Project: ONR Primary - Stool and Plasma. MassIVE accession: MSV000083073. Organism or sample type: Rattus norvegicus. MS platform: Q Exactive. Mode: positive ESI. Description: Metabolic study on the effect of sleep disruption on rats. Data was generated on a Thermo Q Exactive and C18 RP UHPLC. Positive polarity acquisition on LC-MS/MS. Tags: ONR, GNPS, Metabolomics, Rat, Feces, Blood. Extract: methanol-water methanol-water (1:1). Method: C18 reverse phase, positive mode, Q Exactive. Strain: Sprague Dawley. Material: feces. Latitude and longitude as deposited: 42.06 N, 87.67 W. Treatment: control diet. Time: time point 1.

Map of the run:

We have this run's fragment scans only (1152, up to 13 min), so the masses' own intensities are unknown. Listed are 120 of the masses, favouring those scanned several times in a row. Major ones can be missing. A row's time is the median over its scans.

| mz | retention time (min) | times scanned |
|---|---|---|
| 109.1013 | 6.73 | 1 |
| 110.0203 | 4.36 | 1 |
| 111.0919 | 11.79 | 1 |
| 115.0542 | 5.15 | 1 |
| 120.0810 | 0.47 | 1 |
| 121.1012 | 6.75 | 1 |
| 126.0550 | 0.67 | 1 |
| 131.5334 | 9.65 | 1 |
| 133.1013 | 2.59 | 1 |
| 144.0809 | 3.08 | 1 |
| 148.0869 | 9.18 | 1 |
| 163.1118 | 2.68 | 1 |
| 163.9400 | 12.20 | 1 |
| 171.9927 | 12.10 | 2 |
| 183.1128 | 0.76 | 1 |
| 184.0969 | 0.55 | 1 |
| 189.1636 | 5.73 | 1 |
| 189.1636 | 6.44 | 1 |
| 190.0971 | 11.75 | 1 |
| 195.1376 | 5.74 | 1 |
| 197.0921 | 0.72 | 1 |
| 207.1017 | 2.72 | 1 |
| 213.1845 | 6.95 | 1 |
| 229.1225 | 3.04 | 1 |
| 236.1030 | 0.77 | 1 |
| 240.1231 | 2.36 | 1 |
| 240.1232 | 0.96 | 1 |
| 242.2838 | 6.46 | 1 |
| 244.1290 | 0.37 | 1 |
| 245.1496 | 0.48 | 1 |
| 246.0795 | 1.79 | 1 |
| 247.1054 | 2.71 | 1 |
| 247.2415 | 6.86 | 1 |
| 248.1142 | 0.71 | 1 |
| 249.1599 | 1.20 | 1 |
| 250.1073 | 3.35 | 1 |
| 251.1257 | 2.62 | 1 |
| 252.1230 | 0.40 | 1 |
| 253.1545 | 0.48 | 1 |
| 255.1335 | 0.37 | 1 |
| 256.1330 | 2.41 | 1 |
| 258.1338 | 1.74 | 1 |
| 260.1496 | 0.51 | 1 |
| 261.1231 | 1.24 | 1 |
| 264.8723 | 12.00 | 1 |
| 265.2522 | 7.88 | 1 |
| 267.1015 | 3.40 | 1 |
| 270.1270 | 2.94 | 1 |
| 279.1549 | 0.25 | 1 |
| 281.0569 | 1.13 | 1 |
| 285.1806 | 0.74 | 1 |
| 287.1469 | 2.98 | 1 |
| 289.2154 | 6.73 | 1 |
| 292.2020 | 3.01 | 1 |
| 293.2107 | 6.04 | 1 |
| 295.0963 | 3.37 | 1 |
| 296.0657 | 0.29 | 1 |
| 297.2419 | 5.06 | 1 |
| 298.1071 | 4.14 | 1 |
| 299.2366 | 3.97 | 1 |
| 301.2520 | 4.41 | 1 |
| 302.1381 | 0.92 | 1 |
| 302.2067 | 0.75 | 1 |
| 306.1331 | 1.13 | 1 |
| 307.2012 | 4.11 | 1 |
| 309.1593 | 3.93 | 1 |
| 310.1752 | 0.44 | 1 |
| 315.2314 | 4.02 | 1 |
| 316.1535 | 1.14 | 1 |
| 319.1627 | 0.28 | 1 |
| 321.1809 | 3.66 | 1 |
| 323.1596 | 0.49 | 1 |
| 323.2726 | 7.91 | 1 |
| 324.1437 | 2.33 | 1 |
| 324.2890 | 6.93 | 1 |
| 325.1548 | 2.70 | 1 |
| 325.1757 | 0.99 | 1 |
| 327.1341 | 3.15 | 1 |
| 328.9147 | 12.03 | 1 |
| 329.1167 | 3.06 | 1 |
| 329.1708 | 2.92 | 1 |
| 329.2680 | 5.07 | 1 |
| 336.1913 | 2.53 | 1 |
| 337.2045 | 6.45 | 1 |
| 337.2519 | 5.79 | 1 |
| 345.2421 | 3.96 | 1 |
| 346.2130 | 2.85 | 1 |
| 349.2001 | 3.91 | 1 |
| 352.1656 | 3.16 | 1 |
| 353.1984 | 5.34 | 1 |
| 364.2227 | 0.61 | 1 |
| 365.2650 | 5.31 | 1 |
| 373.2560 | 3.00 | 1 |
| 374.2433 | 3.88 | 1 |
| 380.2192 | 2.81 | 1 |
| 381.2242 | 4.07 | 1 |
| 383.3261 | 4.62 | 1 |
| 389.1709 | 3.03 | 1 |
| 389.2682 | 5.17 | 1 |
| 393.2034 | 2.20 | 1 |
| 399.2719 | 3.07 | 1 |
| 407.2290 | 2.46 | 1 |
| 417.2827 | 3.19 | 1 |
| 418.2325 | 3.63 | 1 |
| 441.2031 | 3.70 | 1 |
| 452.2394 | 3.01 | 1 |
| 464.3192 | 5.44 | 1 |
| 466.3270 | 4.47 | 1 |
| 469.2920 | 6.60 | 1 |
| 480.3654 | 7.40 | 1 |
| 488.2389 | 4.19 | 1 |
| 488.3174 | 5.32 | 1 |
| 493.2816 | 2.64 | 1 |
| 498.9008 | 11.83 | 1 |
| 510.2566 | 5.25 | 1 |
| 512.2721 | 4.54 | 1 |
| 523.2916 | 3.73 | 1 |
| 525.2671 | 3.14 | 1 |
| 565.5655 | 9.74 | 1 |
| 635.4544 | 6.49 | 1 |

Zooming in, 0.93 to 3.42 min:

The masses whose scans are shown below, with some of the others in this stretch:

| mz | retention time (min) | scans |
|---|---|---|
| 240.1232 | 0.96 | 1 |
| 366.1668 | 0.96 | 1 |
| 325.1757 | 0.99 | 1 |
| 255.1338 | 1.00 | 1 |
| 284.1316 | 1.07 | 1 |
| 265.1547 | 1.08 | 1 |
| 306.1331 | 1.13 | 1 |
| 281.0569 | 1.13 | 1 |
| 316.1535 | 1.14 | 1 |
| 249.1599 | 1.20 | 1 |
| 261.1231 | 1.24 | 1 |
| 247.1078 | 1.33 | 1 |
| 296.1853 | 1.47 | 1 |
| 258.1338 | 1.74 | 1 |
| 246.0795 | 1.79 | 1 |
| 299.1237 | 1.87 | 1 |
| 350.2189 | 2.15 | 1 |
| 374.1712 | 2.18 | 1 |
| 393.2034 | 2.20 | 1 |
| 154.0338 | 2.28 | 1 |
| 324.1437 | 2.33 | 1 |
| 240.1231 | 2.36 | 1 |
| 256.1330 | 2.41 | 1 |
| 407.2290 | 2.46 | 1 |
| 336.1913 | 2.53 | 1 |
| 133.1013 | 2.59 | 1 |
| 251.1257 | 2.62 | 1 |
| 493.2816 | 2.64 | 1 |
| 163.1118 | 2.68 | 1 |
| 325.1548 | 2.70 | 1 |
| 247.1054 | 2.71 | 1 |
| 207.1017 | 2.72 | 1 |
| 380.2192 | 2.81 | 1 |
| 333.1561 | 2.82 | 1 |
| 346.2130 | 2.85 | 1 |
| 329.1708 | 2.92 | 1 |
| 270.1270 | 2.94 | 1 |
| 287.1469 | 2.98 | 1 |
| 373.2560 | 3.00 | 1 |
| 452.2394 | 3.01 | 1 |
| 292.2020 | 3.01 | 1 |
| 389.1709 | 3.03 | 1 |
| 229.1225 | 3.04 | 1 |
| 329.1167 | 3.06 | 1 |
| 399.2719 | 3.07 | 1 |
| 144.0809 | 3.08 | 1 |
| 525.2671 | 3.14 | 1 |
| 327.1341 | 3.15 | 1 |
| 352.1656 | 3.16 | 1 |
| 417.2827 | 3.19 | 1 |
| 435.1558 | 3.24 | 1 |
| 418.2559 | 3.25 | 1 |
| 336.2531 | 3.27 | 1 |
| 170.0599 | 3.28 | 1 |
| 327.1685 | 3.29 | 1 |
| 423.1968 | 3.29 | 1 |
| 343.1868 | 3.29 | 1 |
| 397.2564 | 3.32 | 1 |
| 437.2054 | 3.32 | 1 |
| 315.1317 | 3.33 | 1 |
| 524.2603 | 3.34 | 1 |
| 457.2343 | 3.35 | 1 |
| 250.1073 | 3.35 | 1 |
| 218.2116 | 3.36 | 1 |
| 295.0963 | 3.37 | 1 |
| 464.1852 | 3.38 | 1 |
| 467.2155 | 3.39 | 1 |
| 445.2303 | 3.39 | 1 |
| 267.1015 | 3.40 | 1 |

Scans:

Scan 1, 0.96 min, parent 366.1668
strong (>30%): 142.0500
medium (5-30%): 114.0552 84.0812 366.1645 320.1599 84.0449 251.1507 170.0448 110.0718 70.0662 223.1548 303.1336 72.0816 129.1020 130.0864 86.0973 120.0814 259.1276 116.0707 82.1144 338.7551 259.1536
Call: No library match. Tentative formulas, best first: C17H24N3O6+ 0.18. By mass alone: 142.0500 C6H8NO3+, 130.0864 C6H12NO2+, 120.0814 C8H10N+, 116.0707 C5H10NO2+, 114.0552 C5H8NO2+, 110.0718 C5H8N3+, 84.0812 C5H10N+, 84.0449 C4H6NO+, 72.0816 C4H10N+.

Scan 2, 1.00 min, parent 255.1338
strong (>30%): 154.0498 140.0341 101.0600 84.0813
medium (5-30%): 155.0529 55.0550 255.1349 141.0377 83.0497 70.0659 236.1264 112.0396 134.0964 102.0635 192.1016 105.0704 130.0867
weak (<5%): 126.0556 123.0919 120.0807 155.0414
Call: Ion formula probably C12H19N2O4+.
Assigned peaks:
  55.0550 = C4H7+
  70.0659 = C4H8N+
  83.0497 = C5H7O+
  84.0813 = C5H10N+
  101.0600 = C5H9O2+
  105.0704 = C8H9+
  112.0396 = C5H6NO2+
  120.0807 = C8H10N+
  123.0919 = C7H11N2+
  126.0556 = C6H8NO2+
  130.0867 = C6H12NO2+
  134.0964 = C9H12N+
  140.0341 = C6H6NO3+
  154.0498 = C7H8NO3+
  192.1016 = C11H14NO2+ loss of CH5NO2
  255.1349 = C12H19N2O4+ (precursor)

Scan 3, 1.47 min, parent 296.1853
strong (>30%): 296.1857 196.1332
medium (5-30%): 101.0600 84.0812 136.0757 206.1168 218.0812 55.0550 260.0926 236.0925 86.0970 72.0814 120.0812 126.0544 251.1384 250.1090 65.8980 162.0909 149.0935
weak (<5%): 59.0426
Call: Ion formula probably C16H26NO4+.
Assigned peaks:
  55.0550 = C4H7+
  72.0814 = C4H10N+
  84.0812 = C5H10N+
  86.0970 = C5H12N+
  101.0600 = C5H9O2+
  120.0812 = C8H10N+
  126.0544 = C6H8NO2+
  136.0757 = C8H10NO+
  162.0909 = C10H12NO+
  196.1332 = C11H18NO2+
  296.1857 = C16H26NO4+ (precursor)

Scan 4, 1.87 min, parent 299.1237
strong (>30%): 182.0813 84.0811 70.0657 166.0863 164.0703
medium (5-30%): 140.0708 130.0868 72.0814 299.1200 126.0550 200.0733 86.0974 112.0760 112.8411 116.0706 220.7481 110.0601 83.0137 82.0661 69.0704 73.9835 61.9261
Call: Ion formula probably C13H19N2O6+.
Assigned peaks:
  69.0704 = C5H9+
  70.0657 = C4H8N+
  72.0814 = C4H10N+
  82.0661 = C5H8N+
  83.0137 = C4H3O2+
  84.0811 = C5H10N+
  86.0974 = C5H12N+
  110.0601 = C6H8NO+
  112.0760 = C6H10NO+
  116.0706 = C5H10NO2+
  126.0550 = C6H8NO2+
  130.0868 = C6H12NO2+
  140.0708 = C7H10NO2+
  164.0703 = C9H10NO2+
  166.0863 = C9H12NO2+
  182.0813 = C9H12NO3+

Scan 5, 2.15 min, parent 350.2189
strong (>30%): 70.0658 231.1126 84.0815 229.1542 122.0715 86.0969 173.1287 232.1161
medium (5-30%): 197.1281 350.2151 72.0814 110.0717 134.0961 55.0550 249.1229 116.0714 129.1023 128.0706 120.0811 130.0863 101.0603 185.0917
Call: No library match. Formula: undetermined. By mass alone: 173.1287 C8H17N2O2+, 134.0961 C9H12N+, 130.0863 C6H12NO2+, 129.1023 C6H13N2O+, 128.0706 C6H10NO2+, 122.0715 C6H8N3+, 120.0811 C8H10N+, 116.0714 C5H10NO2+, 110.0717 C5H8N3+, 101.0603 C5H9O2+, 86.0969 C5H12N+, 84.0815 C5H10N+, 72.0814 C4H10N+, 70.0658 C4H8N+.

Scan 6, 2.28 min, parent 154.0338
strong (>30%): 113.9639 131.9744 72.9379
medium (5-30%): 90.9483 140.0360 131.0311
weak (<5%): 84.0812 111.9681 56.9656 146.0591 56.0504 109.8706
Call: Likely inorganic or metal-containing ion.

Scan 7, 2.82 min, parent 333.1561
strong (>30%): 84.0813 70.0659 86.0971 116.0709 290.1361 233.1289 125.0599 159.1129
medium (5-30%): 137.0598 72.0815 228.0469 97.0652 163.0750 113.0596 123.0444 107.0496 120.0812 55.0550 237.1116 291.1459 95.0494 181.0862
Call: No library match. Formula: undetermined. Precursor loses C2H2O to 291.1459. By mass alone: 159.1129 C7H15N2O2+, 125.0599 C7H9O2+, 123.0444 C7H7O2+, 120.0812 C8H10N+, 116.0709 C5H10NO2+, 113.0596 C6H9O2+, 107.0496 C7H7O+, 97.0652 C6H9O+, 95.0494 C6H7O+, 86.0971 C5H12N+, 84.0813 C5H10N+, 72.0815 C4H10N+, 70.0659 C4H8N+.

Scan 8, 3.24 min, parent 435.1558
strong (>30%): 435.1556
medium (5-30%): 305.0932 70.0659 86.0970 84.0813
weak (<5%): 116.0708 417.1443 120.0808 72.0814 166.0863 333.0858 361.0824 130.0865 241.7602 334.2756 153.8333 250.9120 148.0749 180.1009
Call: Ion C19H28N2NaO6S+, likely [M+Na]+ of C19H28N2O6S; structure open. A better scan would help confirm this.
Structure candidates for C19H28N2O6S [M+Na]+, most likely first:
  CC(C)(CO)C(O)C(=O)NCCC(=O)NCCSC(=O)C(O)c1ccccc1 (in silico), p=0.13
  CC(C)(CO)C(O)C(=O)NCCC(=O)NCCSC(=O)Cc1ccc(O)cc1 (in silico), p=0.04
  other, p=0.83
Assigned peaks:
  70.0659 = C4H8N+
  72.0814 = C4H10N+
  84.0813 = C5H10N+
  86.0970 = C5H12N+
  116.0708 = C5H10NO2+
  120.0808 = C8H10N+
  130.0865 = C6H12NO2+
  166.0863 = C9H12NO2+
  305.0932 = C13H18N2NaO3S+
  361.0824 = C15H18N2NaO5S+ loss of C4H10O
  435.1556 = C19H28N2NaO6S+ (precursor)

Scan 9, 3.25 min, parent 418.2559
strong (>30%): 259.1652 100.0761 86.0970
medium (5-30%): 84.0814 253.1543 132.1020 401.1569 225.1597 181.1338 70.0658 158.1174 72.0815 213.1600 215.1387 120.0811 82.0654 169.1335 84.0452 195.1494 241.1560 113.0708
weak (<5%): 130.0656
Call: Ion formula probably C22H37NNaO5+. This ion alone may not settle the call.
Assigned peaks:
  70.0658 = C4H8N+
  72.0815 = C4H10N+
  82.0654 = C5H8N+
  84.0452 = C4H6NO+
  84.0814 = C5H10N+
  86.0970 = C5H12N+
  100.0761 = C5H10NO+
  120.0811 = C8H10N+
  130.0656 = C9H8N+
  132.1020 = C6H14NO2+
  158.1174 = C8H16NO2+
  241.1560 = C15H22NaO+

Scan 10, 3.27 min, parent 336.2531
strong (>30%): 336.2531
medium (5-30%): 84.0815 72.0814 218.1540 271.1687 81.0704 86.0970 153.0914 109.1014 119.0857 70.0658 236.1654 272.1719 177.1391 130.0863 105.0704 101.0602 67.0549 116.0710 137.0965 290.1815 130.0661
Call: Ion C20H34NO3+, likely [M+H]+ of C20H33NO3; structure open.
Assigned peaks:
  67.0549 = C5H7+
  70.0658 = C4H8N+
  72.0814 = C4H10N+
  81.0704 = C6H9+
  84.0815 = C5H10N+
  86.0970 = C5H12N+
  101.0602 = C5H9O2+
  105.0704 = C8H9+
  109.1014 = C8H13+
  116.0710 = C5H10NO2+
  119.0857 = C9H11+
  130.0661 = C9H8N+
  130.0863 = C6H12NO2+
  137.0965 = C9H13O+
  153.0914 = C9H13O2+
  218.1540 = C14H20NO+
  236.1654 = C14H22NO2+
  336.2531 = C20H34NO3+ (precursor)

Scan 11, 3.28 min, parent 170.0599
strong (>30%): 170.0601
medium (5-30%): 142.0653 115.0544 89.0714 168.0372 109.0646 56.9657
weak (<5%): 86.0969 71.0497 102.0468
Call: Ion formula C11H8NO+; adduct and structure open.

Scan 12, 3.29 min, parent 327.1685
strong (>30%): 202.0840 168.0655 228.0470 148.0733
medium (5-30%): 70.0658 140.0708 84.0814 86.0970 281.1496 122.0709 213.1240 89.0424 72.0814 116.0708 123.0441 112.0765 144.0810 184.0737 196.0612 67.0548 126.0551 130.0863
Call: Ion formula probably C17H24N2NaO3+. This ion alone may not settle the call.
Assigned peaks:
  67.0548 = C5H7+
  70.0658 = C4H8N+
  72.0814 = C4H10N+
  84.0814 = C5H10N+
  86.0970 = C5H12N+
  112.0765 = C6H10NO+
  116.0708 = C5H10NO2+
  123.0441 = C7H7O2+
  126.0551 = C6H8NO2+
  130.0863 = C6H12NO2+
  140.0708 = C7H10NO2+
  144.0810 = C10H10N+
  148.0733 = C7H11NNaO+
  168.0655 = C8H10NO3+
  202.0840 = C10H13NNaO2+
  213.1240 = C10H17N2O3+

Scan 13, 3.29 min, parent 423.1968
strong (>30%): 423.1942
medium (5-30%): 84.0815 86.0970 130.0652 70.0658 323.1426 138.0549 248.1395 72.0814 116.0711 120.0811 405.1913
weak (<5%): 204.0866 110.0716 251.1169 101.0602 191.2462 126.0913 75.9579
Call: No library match. Formula: undetermined. By mass alone: 138.0549 C7H8NO2+, 130.0652 C9H8N+, 126.0913 C7H12NO+, 120.0811 C8H10N+, 116.0711 C5H10NO2+, 110.0716 C5H8N3+, 101.0602 C5H9O2+, 86.0970 C5H12N+, 84.0815 C5H10N+, 72.0814 C4H10N+, 70.0658 C4H8N+.

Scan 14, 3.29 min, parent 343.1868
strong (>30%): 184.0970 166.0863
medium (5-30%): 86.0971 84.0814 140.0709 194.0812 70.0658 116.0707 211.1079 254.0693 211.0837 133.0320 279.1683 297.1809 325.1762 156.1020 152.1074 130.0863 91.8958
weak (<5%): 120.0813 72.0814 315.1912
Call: Ion C16H27N2O6+, likely [M+H]+ of C16H26N2O6; structure open.
Structure candidates for C16H26N2O6 [M+H]+, most likely first:
  CCC(C)C(NC(=O)C1CCCN1C(=O)CCCC(=O)O)C(=O)O (in silico), p=0.10
  other, p=0.90
Assigned peaks:
  70.0658 = C4H8N+
  72.0814 = C4H10N+
  84.0814 = C5H10N+
  86.0971 = C5H12N+
  116.0707 = C5H10NO2+
  120.0813 = C8H10N+
  130.0863 = C6H12NO2+
  140.0709 = C7H10NO2+
  152.1074 = C9H14NO+
  156.1020 = C8H14NO2+
  166.0863 = C9H12NO2+
  184.0970 = C9H14NO3+
  194.0812 = C10H12NO3+
  211.1079 = C10H15N2O3+
  297.1809 = C15H25N2O4+ loss of CH2O2
  315.1912 = C15H27N2O5+ loss of CO
  325.1762 = C16H25N2O5+ loss of H2O

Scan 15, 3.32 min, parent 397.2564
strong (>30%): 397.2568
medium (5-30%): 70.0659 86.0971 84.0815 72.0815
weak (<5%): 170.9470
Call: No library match. Formula: undetermined. By mass alone: 86.0971 C5H12N+, 84.0815 C5H10N+, 72.0815 C4H10N+, 70.0659 C4H8N+.

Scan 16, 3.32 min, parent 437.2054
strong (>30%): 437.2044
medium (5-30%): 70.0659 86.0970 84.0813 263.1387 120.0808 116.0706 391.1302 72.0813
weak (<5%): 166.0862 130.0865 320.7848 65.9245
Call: Ion formula probably C23H30N2NaO5+. This ion alone may not settle the call.
Assigned peaks:
  70.0659 = C4H8N+
  72.0813 = C4H10N+
  84.0813 = C5H10N+
  86.0970 = C5H12N+
  116.0706 = C5H10NO2+
  120.0808 = C8H10N+
  130.0865 = C6H12NO2+
  166.0862 = C9H12NO2+
  263.1387 = C14H19N2O3+
  437.2044 = C23H30N2NaO5+ (precursor)

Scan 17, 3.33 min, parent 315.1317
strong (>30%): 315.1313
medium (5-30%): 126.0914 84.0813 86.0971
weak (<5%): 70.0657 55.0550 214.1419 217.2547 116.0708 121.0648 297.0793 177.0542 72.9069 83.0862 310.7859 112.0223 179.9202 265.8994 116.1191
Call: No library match. Formula: undetermined. By mass alone: 126.0914 C7H12NO+, 121.0648 C8H9O+, 116.1191 C5H14N3+, 116.0708 C5H10NO2+, 86.0971 C5H12N+, 84.0813 C5H10N+, 83.0862 C6H11+, 70.0657 C4H8N+, 55.0550 C4H7+.

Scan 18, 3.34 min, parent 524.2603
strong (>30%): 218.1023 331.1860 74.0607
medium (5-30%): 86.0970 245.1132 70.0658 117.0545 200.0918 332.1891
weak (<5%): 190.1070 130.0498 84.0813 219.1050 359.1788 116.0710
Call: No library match. Tentative formulas, best first: C25H38N3O9+ 0.08. By mass alone: 117.0545 C5H9O3+, 86.0970 C5H12N+, 74.0607 C3H8NO+, 70.0658 C4H8N+.

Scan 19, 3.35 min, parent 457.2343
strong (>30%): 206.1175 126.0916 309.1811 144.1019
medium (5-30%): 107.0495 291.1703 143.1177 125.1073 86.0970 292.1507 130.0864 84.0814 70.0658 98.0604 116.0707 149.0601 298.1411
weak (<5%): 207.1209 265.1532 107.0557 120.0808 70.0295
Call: Ion formula probably C25H33N2O6+.
Structure candidates for C25H32N2O6 [M+H]+, most likely first:
  O=C(O)CCCN(CCCNC(=O)CCc1ccc(O)cc1)C(=O)CCc1ccc(O)cc1 (in silico), p=0.12
  other, p=0.88
Assigned peaks:
  70.0658 = C4H8N+
  84.0814 = C5H10N+
  86.0970 = C5H12N+
  98.0604 = C5H8NO+
  107.0495 = C7H7O+
  116.0707 = C5H10NO2+
  120.0808 = C8H10N+
  125.1073 = C7H13N2+
  126.0916 = C7H12NO+
  130.0864 = C6H12NO2+
  143.1177 = C7H15N2O+
  144.1019 = C7H14NO2+
  149.0601 = C9H9O2+
  206.1175 = C12H16NO2+
  291.1703 = C16H23N2O3+
  309.1811 = C16H25N2O4+

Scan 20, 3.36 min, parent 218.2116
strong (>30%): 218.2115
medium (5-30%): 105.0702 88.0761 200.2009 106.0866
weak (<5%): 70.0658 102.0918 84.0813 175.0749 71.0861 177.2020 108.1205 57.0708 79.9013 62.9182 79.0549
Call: Ion formula C12H28NO2+; adduct and structure open.
Assigned peaks:
  57.0708 = C4H9+
  71.0861 = C5H11+
  79.0549 = C6H7+
  200.2009 = C12H26NO+ loss of H2O
  218.2115 = C12H28NO2+ (precursor)

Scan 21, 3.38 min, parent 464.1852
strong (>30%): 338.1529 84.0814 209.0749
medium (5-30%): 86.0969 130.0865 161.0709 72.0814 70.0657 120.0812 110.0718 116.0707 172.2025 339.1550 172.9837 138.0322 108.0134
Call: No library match. Tentative formulas, best first: C22H30N3O6S+ 0.19. By mass alone: 130.0865 C6H12NO2+, 120.0812 C8H10N+, 116.0707 C5H10NO2+, 110.0718 C5H8N3+, 86.0969 C5H12N+, 84.0814 C5H10N+, 72.0814 C4H10N+, 70.0657 C4H8N+.

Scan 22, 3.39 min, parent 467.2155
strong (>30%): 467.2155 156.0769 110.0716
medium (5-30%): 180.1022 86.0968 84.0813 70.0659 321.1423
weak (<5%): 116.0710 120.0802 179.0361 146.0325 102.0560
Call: Tentatively JBIR-94, COc1cc(CCC(=O)NCCCCNC(=O)CCc2ccc(O)c(OC)c2)ccc1O (C24H32N2O6, [M+Na]+). This ion alone may not settle the call.
Assigned peaks:
  70.0659 = C4H8N+
  84.0813 = C5H10N+
  86.0968 = C5H12N+
  102.0560 = C4H8NO2+
  116.0710 = C5H10NO2+
  120.0802 = C8H10N+
  180.1022 = C10H14NO2+
  321.1423 = C14H22N2NaO5+
  467.2155 = C24H32N2NaO6+ (precursor)

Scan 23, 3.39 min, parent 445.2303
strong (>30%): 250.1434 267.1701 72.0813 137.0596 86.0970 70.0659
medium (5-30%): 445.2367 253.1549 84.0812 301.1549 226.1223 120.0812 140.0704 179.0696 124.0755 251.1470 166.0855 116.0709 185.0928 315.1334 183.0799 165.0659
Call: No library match. Formula: undetermined. By mass alone: 120.0812 C8H10N+, 116.0709 C5H10NO2+, 86.0970 C5H12N+, 84.0812 C5H10N+, 72.0813 C4H10N+, 70.0659 C4H8N+.

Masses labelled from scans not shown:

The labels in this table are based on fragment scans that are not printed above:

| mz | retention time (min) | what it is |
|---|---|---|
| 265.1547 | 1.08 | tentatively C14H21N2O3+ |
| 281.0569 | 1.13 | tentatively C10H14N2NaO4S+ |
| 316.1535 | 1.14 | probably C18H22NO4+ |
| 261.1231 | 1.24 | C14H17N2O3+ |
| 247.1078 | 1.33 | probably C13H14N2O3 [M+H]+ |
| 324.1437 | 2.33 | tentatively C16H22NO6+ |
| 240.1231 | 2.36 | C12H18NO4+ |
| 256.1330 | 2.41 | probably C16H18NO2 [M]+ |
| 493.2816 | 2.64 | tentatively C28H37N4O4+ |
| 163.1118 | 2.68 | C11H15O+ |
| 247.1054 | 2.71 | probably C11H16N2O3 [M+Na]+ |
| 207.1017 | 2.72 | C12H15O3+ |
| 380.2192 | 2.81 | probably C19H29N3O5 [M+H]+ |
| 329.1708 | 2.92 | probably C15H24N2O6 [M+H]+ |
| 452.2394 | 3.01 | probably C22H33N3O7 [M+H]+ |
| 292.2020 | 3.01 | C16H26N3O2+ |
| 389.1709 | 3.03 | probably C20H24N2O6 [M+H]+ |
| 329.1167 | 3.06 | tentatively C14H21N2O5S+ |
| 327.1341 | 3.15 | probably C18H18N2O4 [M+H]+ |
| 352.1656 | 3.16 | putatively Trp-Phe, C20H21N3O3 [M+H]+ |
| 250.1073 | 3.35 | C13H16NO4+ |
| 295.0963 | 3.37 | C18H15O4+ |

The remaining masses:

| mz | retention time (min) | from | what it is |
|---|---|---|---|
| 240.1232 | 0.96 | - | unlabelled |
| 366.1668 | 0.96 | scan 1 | unlabelled |
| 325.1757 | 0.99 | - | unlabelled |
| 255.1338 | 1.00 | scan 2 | tentatively C12H19N2O4+ |
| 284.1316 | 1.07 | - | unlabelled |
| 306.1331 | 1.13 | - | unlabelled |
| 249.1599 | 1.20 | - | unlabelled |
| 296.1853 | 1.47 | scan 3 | tentatively C16H26NO4+ |
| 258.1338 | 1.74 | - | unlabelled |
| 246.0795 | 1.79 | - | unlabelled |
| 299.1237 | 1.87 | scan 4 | tentatively C13H19N2O6+ |
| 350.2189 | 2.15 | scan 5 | unlabelled |
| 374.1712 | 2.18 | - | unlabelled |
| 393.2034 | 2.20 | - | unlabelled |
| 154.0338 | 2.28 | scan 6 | probably an inorganic or metal-containing ion |
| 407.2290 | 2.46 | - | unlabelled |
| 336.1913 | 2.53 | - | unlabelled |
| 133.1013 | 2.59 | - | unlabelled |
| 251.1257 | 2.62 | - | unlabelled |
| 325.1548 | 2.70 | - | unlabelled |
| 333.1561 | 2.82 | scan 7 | unlabelled |
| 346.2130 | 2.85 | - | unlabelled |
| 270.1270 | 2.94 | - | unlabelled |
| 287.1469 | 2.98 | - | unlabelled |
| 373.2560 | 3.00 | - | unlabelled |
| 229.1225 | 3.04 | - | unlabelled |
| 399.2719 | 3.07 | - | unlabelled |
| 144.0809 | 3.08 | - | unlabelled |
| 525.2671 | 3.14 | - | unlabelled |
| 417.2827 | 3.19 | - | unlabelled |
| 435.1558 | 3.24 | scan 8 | probably C19H28N2O6S [M+Na]+ |
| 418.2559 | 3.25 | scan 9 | tentatively C22H37NNaO5+ |
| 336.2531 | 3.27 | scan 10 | probably C20H33NO3 [M+H]+ |
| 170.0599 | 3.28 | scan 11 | probably C11H8NO+ |
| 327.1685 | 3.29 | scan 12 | tentatively C17H24N2NaO3+ |
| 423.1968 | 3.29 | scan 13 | unlabelled |
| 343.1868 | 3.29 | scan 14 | probably C16H26N2O6 [M+H]+ |
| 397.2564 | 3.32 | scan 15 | unlabelled |
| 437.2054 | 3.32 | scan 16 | tentatively C23H30N2NaO5+ |
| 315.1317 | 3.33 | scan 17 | unlabelled |
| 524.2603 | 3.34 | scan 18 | unlabelled |
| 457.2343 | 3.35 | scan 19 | tentatively C25H33N2O6+ |
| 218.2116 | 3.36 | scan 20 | C12H28NO2+ |
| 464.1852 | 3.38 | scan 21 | unlabelled |
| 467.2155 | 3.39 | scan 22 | tentatively JBIR-94, C24H32N2O6 [M+Na]+ |
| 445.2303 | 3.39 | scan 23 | unlabelled |
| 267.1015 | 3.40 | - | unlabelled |